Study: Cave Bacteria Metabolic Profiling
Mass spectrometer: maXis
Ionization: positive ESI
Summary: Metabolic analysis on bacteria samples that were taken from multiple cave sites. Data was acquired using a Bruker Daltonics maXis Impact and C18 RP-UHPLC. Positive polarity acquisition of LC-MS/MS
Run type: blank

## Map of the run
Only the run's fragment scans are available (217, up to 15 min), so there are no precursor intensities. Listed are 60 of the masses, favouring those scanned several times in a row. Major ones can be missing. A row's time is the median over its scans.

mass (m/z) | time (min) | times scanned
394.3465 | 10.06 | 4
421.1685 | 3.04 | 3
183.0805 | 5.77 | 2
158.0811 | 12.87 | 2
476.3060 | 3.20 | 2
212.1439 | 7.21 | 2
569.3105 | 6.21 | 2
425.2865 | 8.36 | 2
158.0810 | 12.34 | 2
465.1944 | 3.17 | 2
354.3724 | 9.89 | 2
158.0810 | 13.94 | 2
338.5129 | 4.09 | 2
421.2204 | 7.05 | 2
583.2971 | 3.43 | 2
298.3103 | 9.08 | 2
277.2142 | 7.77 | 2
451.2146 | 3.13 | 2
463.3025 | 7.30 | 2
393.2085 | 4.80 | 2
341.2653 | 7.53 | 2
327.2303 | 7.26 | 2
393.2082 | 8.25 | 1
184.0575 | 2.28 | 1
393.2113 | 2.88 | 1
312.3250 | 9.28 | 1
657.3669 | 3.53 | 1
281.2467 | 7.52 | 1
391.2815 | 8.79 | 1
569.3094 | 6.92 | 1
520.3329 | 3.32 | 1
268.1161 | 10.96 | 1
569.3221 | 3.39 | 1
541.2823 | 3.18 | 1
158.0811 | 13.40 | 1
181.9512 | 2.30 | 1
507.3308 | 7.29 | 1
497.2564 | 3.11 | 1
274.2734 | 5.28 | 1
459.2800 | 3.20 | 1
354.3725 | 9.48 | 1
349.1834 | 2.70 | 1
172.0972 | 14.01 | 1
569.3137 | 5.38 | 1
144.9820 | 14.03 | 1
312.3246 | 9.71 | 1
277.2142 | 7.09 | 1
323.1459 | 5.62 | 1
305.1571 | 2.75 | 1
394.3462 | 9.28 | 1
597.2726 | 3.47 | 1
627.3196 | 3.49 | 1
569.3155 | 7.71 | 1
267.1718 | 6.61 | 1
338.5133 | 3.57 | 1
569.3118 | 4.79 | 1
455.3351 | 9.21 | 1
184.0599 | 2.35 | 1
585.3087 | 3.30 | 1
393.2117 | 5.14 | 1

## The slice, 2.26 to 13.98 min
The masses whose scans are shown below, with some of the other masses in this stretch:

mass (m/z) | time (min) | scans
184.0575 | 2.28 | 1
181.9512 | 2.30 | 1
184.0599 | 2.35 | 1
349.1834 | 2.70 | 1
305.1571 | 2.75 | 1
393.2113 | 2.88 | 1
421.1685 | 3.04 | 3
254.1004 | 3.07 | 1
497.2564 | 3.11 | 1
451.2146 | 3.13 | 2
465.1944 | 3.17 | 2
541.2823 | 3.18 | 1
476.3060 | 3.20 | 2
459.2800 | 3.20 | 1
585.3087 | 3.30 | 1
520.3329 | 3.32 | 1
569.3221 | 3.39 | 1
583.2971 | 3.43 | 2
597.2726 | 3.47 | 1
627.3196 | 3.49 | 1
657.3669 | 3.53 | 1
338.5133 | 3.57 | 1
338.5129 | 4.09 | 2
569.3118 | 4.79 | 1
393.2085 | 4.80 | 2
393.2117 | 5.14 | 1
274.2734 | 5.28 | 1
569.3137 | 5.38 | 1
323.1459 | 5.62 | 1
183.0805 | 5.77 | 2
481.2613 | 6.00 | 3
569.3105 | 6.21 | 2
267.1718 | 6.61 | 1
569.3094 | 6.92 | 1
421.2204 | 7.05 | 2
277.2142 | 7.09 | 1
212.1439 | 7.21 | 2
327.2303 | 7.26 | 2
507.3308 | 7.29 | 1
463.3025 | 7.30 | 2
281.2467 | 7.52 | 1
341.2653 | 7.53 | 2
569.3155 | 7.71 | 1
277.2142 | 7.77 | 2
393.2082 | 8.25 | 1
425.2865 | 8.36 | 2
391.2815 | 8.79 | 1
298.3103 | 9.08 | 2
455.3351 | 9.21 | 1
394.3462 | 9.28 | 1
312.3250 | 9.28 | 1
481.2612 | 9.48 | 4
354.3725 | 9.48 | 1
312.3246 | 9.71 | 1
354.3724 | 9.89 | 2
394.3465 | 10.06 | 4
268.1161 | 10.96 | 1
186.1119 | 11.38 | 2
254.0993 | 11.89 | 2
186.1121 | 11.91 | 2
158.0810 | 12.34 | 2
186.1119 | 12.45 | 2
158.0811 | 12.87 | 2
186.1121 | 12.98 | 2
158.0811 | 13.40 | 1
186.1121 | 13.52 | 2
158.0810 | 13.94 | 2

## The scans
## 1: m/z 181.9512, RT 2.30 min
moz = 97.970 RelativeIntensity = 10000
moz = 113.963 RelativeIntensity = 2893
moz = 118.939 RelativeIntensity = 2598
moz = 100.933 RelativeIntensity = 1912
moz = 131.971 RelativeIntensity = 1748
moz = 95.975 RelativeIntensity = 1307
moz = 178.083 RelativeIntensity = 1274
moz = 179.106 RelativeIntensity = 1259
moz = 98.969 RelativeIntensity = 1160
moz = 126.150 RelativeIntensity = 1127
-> No confident formula. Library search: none.

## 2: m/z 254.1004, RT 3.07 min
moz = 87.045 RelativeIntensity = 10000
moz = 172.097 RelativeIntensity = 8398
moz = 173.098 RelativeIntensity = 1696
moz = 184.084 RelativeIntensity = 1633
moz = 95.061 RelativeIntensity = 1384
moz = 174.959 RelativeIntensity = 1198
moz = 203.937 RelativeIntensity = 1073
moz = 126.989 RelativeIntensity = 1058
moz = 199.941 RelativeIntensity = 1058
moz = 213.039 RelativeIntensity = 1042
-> Ion formula probably C10H17NNaO5+. Estimated probability 0.57.
Annotated peaks: 87.045 = C4H7O2+ | 172.097 = C8H14NO3+
Candidates for C10H17NO5 [M+Na]+, with the chance of each: 2-[acetyl(2-acetyloxyethyl)amino]ethyl acetate, CC(=O)OCCN(CCOC(C)=O)C(C)=O: 45% | none of these: 55%

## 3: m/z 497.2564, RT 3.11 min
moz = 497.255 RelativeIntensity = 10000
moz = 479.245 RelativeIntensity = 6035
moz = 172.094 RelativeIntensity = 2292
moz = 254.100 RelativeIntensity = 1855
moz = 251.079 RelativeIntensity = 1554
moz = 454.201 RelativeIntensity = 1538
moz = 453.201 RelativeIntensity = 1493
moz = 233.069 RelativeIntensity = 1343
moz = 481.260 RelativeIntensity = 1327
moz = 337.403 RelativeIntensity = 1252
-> Ion formula probably C23H37N4O8+. Another ion of the same compound would help confirm this. Estimated probability 0.61.
Annotated peaks: 453.201 = C20H29N4O8+ | 479.245 = C23H35N4O7+

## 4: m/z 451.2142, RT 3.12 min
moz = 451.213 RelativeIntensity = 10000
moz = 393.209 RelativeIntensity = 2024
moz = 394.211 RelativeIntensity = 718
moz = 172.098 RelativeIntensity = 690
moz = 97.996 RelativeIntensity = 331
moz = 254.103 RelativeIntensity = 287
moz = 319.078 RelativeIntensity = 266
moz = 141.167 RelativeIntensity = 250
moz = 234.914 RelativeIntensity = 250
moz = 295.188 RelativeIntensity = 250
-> No confident formula. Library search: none.

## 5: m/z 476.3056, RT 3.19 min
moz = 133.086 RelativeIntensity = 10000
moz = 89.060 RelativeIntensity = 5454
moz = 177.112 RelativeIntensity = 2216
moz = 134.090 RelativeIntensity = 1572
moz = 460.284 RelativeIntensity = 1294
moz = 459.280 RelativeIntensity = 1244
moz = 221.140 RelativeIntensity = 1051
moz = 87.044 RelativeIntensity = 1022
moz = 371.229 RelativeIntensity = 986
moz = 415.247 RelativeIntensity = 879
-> [M+NH4]+ of C20H42O11, probably decaethylene glycol, OCCOCCOCCOCCOCCOCCOCCOCCOCCOCCO. Estimated probability 0.85.
Annotated peaks: 87.044 = C4H7O2+ | 89.060 = C4H9O2+ (piece *CCOCCO) | 133.086 = C6H13O3+ (piece *CCOCCOCCO) | 177.112 = C8H17O4+ (piece *CCOCCOCCOCCO) | 221.140 = C10H21O5+ (piece *CCOCCOCCOCCOCCO) | 371.229 = C16H35O9+ (piece *OCCOCCOCCOCCOCCOCCOCCOCCO) | 459.280 = C20H43O11+
Candidates for C20H42O11 [M+NH4]+, with the chance of each: decaethylene glycol, OCCOCCOCCOCCOCCOCCOCCOCCOCCOCCO: 85% | none of these: 15%

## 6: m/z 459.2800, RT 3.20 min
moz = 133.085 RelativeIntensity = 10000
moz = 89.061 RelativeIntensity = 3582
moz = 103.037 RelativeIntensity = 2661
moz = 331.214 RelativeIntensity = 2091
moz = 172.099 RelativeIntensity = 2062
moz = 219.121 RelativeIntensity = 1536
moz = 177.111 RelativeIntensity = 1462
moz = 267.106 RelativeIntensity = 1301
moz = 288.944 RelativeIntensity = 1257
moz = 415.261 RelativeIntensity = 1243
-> Elutes with scan 5, and together they fit one molecule, C20H42O11, as [M+NH4]+ there and [M+H]+ here. [M+H]+ of C20H42O11, probably decaethylene glycol, OCCOCCOCCOCCOCCOCCOCCOCCOCCOCCO.

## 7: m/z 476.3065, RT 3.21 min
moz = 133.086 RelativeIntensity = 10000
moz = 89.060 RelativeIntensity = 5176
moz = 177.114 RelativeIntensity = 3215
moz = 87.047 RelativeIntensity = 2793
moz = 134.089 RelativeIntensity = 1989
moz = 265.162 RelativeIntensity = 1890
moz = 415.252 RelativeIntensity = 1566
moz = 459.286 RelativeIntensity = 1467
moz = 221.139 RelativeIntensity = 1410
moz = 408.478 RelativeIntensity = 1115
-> [M+NH4]+ of C20H42O11, probably decaethylene glycol, OCCOCCOCCOCCOCCOCCOCCOCCOCCOCCO. Estimated probability 0.85. Likely class: Organooxygen compounds.
Annotated peaks: 89.060 = C4H9O2+ (piece *CCOCCO) | 133.086 = C6H13O3+ (piece *CCOCCOCCO) | 177.114 = C8H17O4+ (piece *CCOCCOCCOCCO) | 221.139 = C10H21O5+ (piece *CCOCCOCCOCCOCCO) | 415.252 = C18H39O10+ (piece *OCCOCCOCCOCCOCCOCCOCCOCCOCCO)
Candidates for C20H42O11 [M+NH4]+, with the chance of each: decaethylene glycol, OCCOCCOCCOCCOCCOCCOCCOCCOCCOCCO: 85% | none of these: 15%

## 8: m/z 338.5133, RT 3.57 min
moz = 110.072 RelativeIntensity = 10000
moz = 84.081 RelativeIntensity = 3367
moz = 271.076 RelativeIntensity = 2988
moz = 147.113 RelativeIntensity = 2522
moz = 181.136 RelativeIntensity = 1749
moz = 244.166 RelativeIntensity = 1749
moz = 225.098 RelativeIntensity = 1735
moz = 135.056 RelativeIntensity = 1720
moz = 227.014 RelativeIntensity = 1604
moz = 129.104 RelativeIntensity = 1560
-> Small ions: 129.104 C6H13N2O+, 84.081 C5H10N+. Possible markers: 84.081 (lysine or pipecolate immonium). No confident formula. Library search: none.

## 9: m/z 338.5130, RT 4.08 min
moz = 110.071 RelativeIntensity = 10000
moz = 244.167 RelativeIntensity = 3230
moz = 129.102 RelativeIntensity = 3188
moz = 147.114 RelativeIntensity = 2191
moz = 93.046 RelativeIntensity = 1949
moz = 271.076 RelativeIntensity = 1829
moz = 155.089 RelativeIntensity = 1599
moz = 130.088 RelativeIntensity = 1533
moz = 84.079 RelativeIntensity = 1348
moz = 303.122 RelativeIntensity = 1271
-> Small ions: 84.079 C5H10N+. No confident formula. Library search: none.

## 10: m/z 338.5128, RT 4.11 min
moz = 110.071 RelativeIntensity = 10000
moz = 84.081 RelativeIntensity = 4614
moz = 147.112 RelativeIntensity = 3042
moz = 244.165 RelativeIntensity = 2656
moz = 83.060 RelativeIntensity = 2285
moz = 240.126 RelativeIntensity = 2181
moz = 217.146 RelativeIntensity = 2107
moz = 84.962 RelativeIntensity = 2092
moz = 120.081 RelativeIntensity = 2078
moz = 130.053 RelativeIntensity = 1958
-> Small ions: 84.081 C5H10N+. Possible markers: 84.081 (lysine or pipecolate immonium). No confident formula. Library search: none.

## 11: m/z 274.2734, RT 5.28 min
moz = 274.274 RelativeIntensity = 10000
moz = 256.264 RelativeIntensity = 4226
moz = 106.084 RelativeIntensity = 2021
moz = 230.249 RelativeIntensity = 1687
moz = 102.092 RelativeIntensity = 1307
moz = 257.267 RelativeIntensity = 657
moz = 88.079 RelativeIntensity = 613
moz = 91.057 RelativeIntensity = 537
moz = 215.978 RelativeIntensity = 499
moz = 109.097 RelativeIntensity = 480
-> Ion formula probably C16H36NO2+.

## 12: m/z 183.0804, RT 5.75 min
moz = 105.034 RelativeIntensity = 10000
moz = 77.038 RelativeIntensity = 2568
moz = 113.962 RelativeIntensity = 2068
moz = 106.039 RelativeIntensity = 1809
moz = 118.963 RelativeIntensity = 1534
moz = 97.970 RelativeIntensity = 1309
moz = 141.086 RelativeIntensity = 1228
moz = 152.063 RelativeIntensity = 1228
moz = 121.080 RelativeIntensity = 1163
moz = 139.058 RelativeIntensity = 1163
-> Ion formula probably C13H11O+. Some main peaks are unassigned, so the spectrum may be mixed.

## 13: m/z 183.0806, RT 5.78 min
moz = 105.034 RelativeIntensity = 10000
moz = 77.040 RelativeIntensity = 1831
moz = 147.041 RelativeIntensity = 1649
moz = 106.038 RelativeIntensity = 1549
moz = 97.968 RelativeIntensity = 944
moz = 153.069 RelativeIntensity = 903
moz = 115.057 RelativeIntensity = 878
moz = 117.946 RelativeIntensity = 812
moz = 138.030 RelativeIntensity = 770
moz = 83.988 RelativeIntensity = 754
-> [M+H]+ of C13H10O; best candidate, uncertain: Benzophenone, O=C(c1ccccc1)c1ccccc1. Estimated probability 0.56.
Annotated peaks: 77.040 = C6H5+ | 105.034 = C7H5O+ | 153.069 = C12H9+
Candidates for C13H10O [M+H]+, with the chance of each: Benzophenone, O=C(c1ccccc1)c1ccccc1: 56% | Atractylodin, CC=CC#CC#CC=Cc1ccco1: 10% | 2-(3-phenylpropa-1,2-dienyl)furan, C(=Cc1ccccc1)=Cc1ccco1: 4% | none of these: 30%

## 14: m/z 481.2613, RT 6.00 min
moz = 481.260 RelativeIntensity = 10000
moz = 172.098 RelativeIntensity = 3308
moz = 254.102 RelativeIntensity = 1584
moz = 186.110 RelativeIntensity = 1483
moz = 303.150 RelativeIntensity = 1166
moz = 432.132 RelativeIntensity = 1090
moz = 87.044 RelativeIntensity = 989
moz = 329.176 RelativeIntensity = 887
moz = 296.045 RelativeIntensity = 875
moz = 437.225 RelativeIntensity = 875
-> Small ions: 87.044 C4H7O2+. No confident formula. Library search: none.

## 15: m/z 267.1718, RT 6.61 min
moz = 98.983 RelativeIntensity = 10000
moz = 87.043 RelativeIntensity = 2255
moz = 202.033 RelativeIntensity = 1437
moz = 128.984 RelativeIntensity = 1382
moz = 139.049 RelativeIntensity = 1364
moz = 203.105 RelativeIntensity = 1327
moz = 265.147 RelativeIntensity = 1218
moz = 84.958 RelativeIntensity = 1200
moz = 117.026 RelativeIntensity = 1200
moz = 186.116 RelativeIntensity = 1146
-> Ion formula probably C12H28O4P+. Some main peaks are unassigned, so the spectrum may be mixed.

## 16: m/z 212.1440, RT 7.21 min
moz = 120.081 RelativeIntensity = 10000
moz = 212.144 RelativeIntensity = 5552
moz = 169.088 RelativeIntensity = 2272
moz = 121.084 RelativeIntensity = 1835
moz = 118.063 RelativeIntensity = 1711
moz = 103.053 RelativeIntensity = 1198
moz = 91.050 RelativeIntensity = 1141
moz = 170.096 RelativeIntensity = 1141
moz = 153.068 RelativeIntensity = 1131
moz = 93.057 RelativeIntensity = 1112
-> Likely formula C15H17N ([M+H]+, ion C15H18N+). Estimated probability 0.81.
Annotated peaks: 103.053 = C8H7+ | 120.081 = C8H10N+ | 170.096 = C12H12N+ | 212.144 = C15H18N+ (precursor)

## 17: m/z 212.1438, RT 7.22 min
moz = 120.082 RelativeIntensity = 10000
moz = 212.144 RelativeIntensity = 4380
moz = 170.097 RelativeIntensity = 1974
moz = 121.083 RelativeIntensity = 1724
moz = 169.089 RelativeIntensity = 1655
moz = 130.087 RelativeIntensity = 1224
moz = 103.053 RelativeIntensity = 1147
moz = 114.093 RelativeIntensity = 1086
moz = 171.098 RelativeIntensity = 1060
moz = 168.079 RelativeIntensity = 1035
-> Likely formula C15H17N ([M+H]+, ion C15H18N+). Estimated probability 0.81.
Annotated peaks: 103.053 = C8H7+ | 120.082 = C8H10N+ | 168.079 = C12H10N+ | 170.097 = C12H12N+ | 212.144 = C15H18N+ (precursor)
Candidates for C15H17N [M+H]+, with the chance of each: N-phenyl-4-propan-2-ylaniline, CC(C)c1ccc(Nc2ccccc2)cc1: 19% | none of these: 81%

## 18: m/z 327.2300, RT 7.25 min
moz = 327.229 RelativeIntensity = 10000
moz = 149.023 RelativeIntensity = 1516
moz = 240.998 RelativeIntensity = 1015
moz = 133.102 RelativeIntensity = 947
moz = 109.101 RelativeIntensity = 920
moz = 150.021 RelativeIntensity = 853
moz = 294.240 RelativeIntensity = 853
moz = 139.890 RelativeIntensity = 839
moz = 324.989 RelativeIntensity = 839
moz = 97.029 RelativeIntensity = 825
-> Ion formula probably C22H31O2+. This scan alone may not settle the call.

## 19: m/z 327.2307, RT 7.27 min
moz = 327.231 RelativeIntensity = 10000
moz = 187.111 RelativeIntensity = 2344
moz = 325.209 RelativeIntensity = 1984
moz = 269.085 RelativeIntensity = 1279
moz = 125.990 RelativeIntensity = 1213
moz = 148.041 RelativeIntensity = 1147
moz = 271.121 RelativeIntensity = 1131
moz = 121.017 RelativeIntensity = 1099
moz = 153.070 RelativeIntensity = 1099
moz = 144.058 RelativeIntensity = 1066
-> Ion formula probably C22H31O2+. This scan alone may not settle the call.

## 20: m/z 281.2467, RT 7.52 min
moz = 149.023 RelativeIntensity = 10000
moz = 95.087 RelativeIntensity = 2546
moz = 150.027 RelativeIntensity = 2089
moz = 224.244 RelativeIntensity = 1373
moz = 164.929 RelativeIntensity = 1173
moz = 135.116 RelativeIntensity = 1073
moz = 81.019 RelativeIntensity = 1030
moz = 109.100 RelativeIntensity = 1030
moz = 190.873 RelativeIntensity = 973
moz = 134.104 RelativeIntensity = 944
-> Ion formula probably C18H33O2+. This scan alone may not settle the call. Some main peaks are unassigned, so the spectrum may be mixed.

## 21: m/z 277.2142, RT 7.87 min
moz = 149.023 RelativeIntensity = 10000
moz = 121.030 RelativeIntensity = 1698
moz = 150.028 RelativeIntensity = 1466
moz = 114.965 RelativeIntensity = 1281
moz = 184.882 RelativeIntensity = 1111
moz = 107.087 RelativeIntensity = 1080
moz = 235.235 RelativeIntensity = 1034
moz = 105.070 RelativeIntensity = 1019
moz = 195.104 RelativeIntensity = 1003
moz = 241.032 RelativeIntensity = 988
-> Ion formula probably C18H29O2+. This scan alone may not settle the call. Some main peaks are unassigned, so the spectrum may be mixed.

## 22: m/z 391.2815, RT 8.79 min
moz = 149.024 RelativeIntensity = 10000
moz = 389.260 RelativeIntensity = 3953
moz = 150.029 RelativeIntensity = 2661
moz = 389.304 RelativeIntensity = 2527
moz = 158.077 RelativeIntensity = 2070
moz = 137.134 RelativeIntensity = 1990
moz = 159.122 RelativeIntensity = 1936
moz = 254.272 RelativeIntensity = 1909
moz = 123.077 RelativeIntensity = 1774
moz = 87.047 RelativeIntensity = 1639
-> The ion is C24H39O4+. This scan alone may not settle the call. Some main peaks are unassigned, so the spectrum may be mixed.

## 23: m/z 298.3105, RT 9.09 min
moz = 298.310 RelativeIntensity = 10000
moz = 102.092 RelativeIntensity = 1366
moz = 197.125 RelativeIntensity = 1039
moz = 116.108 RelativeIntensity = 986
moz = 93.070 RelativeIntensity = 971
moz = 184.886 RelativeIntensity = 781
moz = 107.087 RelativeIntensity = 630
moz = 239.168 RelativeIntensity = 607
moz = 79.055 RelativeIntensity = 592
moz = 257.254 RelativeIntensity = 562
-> Ion formula probably C19H40NO+.

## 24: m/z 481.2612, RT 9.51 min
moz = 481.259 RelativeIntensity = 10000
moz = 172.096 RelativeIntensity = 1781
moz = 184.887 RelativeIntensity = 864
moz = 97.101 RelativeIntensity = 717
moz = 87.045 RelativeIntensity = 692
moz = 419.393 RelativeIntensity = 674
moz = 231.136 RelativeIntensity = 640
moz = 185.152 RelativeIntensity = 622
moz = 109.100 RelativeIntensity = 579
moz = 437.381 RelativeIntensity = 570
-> Small ions: 97.101 C7H13+, 87.045 C4H7O2+. No confident formula. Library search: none.

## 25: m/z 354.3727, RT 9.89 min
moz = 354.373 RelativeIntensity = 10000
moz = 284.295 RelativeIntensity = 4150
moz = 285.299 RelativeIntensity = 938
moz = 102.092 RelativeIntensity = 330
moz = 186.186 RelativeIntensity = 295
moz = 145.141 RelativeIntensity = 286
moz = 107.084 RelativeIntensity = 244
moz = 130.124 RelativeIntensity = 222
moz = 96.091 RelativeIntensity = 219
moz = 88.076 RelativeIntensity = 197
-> [M+H]+ of C23H47NO; probably amylamine-C18:0, CCCCCCCCCCCCCCCCCC(=O)NCCCCC or a near isomer. Estimated probability 0.74.
Annotated peaks: 88.076 = C4H10NO+ | 102.092 = C5H12NO+ | 107.084 = C8H11+ | 130.124 = C7H16NO+ | 186.186 = C11H24NO+ | 284.295 = C18H38NO+ | 354.373 = C23H48NO+ (precursor)
Candidates for C23H47NO [M+H]+, with the chance of each: amylamine-C18:0, CCCCCCCCCCCCCCCCCC(=O)NCCCCC: 14% | N-(3-methylbutyl)octadecanamide, CCCCCCCCCCCCCCCCCC(=O)NCCC(C)C: 11% | none of these: 75%

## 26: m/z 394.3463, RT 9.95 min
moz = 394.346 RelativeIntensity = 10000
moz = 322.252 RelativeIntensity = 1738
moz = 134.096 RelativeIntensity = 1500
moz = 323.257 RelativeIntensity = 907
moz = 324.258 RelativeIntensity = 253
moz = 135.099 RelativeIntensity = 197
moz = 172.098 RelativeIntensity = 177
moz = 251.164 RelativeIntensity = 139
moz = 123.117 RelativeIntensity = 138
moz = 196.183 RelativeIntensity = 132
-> [M+H]+ of C28H43N; probably DODPA, CC(C)(C)CC(C)(C)c1ccc(Nc2ccc(C(C)(C)CC(C)(C)C)cc2)cc1 or a near isomer. Estimated probability 0.74. Likely class: Benzene and substituted derivatives.
Annotated peaks: 123.117 = C9H15+ | 134.096 = C9H12N+ | 322.252 = C23H32N+ | 394.346 = C28H44N+ (precursor)
Candidates for C28H43N [M+H]+, with the chance of each: DODPA, CC(C)(C)CC(C)(C)c1ccc(Nc2ccc(C(C)(C)CC(C)(C)C)cc2)cc1: 43% | none of these: 57%

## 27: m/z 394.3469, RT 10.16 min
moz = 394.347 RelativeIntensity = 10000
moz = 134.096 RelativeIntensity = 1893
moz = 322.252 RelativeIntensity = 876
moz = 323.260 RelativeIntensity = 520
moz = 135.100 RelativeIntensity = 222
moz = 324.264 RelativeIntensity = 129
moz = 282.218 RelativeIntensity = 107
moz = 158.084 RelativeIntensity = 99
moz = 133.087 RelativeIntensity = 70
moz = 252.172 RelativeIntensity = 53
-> [M+H]+ of C28H43N, probably DODPA, CC(C)(C)CC(C)(C)c1ccc(Nc2ccc(C(C)(C)CC(C)(C)C)cc2)cc1. Estimated probability 0.70. Likely class: Benzene and substituted derivatives.
Annotated peaks: 134.096 = C9H12N+ | 322.252 = C23H32N+ (piece *C(C)(C)c1ccc(Nc2ccc(C(C)(C)CC(C)(C)C)cc2)cc1) | 394.347 = C28H44N+ (precursor)
Candidates for C28H43N [M+H]+, with the chance of each: DODPA, CC(C)(C)CC(C)(C)c1ccc(Nc2ccc(C(C)(C)CC(C)(C)C)cc2)cc1: 70% | CCCCCC(C)(C)c1ccc(Nc2ccc(C(C)(C)CCCCC)cc2)cc1: 12% | CCC(C)(C)C(C)(C)c1ccc(Nc2ccc(C(C)(C)C(C)(C)CC)cc2)cc1: 4% | none of these: 14%

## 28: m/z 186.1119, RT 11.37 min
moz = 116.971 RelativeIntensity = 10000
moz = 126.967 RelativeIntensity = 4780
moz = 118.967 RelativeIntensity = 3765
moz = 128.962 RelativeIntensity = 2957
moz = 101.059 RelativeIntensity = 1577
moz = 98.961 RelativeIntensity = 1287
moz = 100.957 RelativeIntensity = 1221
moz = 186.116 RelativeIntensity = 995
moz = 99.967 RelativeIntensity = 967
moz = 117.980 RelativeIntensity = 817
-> Reads as inorganic or metal-containing ion. This scan alone may not settle the call. Estimated probability 0.78.

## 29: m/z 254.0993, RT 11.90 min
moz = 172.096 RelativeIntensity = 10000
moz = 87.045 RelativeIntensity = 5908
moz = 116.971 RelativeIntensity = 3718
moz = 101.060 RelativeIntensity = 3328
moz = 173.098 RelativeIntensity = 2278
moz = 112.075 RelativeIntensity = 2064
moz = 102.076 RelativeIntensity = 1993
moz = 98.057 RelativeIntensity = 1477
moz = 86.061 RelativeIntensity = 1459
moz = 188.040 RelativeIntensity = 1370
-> Ion formula probably C10H17NNaO5+. Estimated probability 0.57.
Annotated peaks: 86.061 = C4H8NO+ | 87.045 = C4H7O2+ | 98.057 = C3H9NNaO+ | 101.060 = C5H9O2+
Candidates for C10H17NO5 [M+Na]+, with the chance of each: 2-[acetyl(2-acetyloxyethyl)amino]ethyl acetate, CC(=O)OCCN(CCOC(C)=O)C(C)=O: 38% | none of these: 62%

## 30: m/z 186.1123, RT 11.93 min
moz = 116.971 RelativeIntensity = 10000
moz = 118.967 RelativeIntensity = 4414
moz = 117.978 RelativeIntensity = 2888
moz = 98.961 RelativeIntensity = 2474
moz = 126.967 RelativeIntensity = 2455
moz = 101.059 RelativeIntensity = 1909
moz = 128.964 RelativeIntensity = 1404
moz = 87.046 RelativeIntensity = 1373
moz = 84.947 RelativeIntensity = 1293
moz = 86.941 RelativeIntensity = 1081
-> Ion formula probably C9H16NO3+. The call may need more than this one scan. Some main peaks are unassigned, so the spectrum may be mixed.

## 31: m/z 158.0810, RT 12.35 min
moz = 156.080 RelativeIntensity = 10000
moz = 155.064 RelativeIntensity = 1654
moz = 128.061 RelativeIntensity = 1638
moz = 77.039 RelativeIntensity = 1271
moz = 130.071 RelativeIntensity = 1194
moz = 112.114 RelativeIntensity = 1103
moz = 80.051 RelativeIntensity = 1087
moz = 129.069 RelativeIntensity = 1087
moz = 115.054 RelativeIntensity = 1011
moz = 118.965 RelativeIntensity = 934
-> Ion formula probably C7H12NO3+. This scan alone may not settle the call. Some main peaks are unassigned, so the spectrum may be mixed.

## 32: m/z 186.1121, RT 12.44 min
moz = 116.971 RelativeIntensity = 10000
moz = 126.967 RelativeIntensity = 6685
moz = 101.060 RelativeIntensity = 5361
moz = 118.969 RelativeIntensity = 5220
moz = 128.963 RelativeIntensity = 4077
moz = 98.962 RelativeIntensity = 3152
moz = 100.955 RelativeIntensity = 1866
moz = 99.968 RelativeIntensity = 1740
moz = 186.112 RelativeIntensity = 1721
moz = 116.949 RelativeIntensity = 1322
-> Ion formula probably C9H16NO3+. The call may need more than this one scan. Some main peaks are unassigned, so the spectrum may be mixed.

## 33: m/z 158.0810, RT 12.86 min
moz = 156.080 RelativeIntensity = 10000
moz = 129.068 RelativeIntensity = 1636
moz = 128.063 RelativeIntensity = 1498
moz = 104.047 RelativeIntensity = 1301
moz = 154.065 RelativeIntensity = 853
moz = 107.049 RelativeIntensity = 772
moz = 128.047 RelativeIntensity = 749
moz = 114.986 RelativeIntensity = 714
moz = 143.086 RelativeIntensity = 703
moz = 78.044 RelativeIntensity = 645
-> Ion formula probably C7H12NO3+. This scan alone may not settle the call. Some main peaks are unassigned, so the spectrum may be mixed.

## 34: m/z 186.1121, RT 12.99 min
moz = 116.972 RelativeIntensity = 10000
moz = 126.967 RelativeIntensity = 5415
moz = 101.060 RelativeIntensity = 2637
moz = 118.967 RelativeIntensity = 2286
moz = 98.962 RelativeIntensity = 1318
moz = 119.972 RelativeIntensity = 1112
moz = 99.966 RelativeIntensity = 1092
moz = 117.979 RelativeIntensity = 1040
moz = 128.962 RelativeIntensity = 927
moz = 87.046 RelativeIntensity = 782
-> Ion formula probably C9H16NO3+. The call may need more than this one scan. Some main peaks are unassigned, so the spectrum may be mixed.

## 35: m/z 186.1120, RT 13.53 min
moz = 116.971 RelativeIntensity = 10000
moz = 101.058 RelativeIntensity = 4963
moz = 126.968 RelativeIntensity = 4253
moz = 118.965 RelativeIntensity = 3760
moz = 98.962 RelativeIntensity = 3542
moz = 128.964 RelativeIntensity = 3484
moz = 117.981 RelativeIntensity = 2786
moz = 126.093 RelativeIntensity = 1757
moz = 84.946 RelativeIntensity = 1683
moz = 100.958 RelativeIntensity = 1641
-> Ion formula probably C9H16NO3+. The call may need more than this one scan. Some main peaks are unassigned, so the spectrum may be mixed.

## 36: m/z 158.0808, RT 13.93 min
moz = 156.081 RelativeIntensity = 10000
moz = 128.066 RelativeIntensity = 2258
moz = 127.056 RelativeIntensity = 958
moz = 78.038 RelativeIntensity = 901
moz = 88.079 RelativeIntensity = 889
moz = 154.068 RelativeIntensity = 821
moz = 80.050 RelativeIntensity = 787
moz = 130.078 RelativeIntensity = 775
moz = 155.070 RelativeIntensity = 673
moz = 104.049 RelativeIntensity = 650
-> Ion formula probably C7H12NO3+. This scan alone may not settle the call. Some main peaks are unassigned, so the spectrum may be mixed.

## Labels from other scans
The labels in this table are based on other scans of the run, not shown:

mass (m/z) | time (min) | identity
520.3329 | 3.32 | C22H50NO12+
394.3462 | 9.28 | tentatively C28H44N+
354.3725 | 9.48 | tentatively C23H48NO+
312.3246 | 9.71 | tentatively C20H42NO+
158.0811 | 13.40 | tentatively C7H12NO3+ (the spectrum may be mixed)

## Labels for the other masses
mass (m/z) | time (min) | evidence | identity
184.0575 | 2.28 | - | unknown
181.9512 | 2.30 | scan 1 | unknown
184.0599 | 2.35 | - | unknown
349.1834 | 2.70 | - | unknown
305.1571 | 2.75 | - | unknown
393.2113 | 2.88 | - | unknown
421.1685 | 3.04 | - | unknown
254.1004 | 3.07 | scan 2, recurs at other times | tentatively C10H17NNaO5+ (perhaps background, or a peak's tail)
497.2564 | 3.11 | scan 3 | tentatively C23H37N4O8+
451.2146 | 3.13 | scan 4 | unknown
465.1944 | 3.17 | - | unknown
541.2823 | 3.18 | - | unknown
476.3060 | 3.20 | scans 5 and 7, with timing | probably [M+NH4]+ of the molecule that gives 459.2800 (likely decaethylene glycol), usually a lab contaminant
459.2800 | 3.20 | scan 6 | likely decaethylene glycol, C20H42O11 [M+H]+, usually a lab contaminant
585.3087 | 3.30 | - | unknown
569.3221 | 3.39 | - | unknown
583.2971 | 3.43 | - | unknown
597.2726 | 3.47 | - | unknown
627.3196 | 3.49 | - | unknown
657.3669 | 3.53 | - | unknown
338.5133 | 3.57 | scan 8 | unknown
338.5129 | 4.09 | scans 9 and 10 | unknown
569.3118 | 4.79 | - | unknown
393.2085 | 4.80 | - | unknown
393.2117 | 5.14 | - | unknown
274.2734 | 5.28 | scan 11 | tentatively C16H36NO2+
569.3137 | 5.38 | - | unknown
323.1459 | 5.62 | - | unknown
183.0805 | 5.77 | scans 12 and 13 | tentatively Benzophenone, C13H10O [M+H]+, usually a lab contaminant
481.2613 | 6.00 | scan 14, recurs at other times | unknown (perhaps background, or a peak's tail)
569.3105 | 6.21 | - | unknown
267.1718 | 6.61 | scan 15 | tentatively C12H28O4P+ (the spectrum may be mixed)
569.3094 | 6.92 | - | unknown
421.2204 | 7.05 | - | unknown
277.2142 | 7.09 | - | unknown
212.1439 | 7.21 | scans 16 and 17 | probably C15H17N [M+H]+
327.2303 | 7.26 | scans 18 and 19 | tentatively C22H31O2+
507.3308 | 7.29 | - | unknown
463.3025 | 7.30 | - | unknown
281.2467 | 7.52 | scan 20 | tentatively C18H33O2+ (the spectrum may be mixed)
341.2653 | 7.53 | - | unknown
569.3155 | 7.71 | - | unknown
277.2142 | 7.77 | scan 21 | tentatively C18H29O2+ (the spectrum may be mixed)
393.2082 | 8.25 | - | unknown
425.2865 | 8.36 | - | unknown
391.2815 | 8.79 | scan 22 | probably C24H39O4+ (the spectrum may be mixed)
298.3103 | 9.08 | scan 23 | tentatively C19H40NO+
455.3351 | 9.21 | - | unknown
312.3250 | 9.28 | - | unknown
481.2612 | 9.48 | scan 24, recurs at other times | unknown (perhaps background, or a peak's tail)
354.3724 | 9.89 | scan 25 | likely amylamine-C18:0 or an isomer, C23H47NO [M+H]+
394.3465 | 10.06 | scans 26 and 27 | likely DODPA or an isomer, C28H43N [M+H]+, usually a lab contaminant
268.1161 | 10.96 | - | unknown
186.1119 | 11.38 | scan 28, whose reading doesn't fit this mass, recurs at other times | unknown (perhaps background, or a peak's tail)
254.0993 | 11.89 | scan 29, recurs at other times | tentatively C10H17NNaO5+ (perhaps background, or a peak's tail)
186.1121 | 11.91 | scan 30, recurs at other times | tentatively C9H16NO3+ (the spectrum may be mixed) (perhaps background, or a peak's tail)
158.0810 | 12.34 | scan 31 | tentatively C7H12NO3+ (the spectrum may be mixed)
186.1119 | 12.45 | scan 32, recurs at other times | tentatively C9H16NO3+ (the spectrum may be mixed) (perhaps background, or a peak's tail)
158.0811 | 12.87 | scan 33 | tentatively C7H12NO3+ (the spectrum may be mixed)
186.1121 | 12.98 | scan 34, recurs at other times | tentatively C9H16NO3+ (the spectrum may be mixed) (perhaps background, or a peak's tail)
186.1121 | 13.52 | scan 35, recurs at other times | tentatively C9H16NO3+ (the spectrum may be mixed) (perhaps background, or a peak's tail)
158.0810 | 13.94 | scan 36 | tentatively C7H12NO3+ (the spectrum may be mixed)

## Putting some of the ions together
- At 3.20 min, 2 masses probably come from one molecule, likely decaethylene glycol (C20H42O11), usually a lab contaminant: 459.2800 [M+H]+ and 476.3060 [M+NH4]+.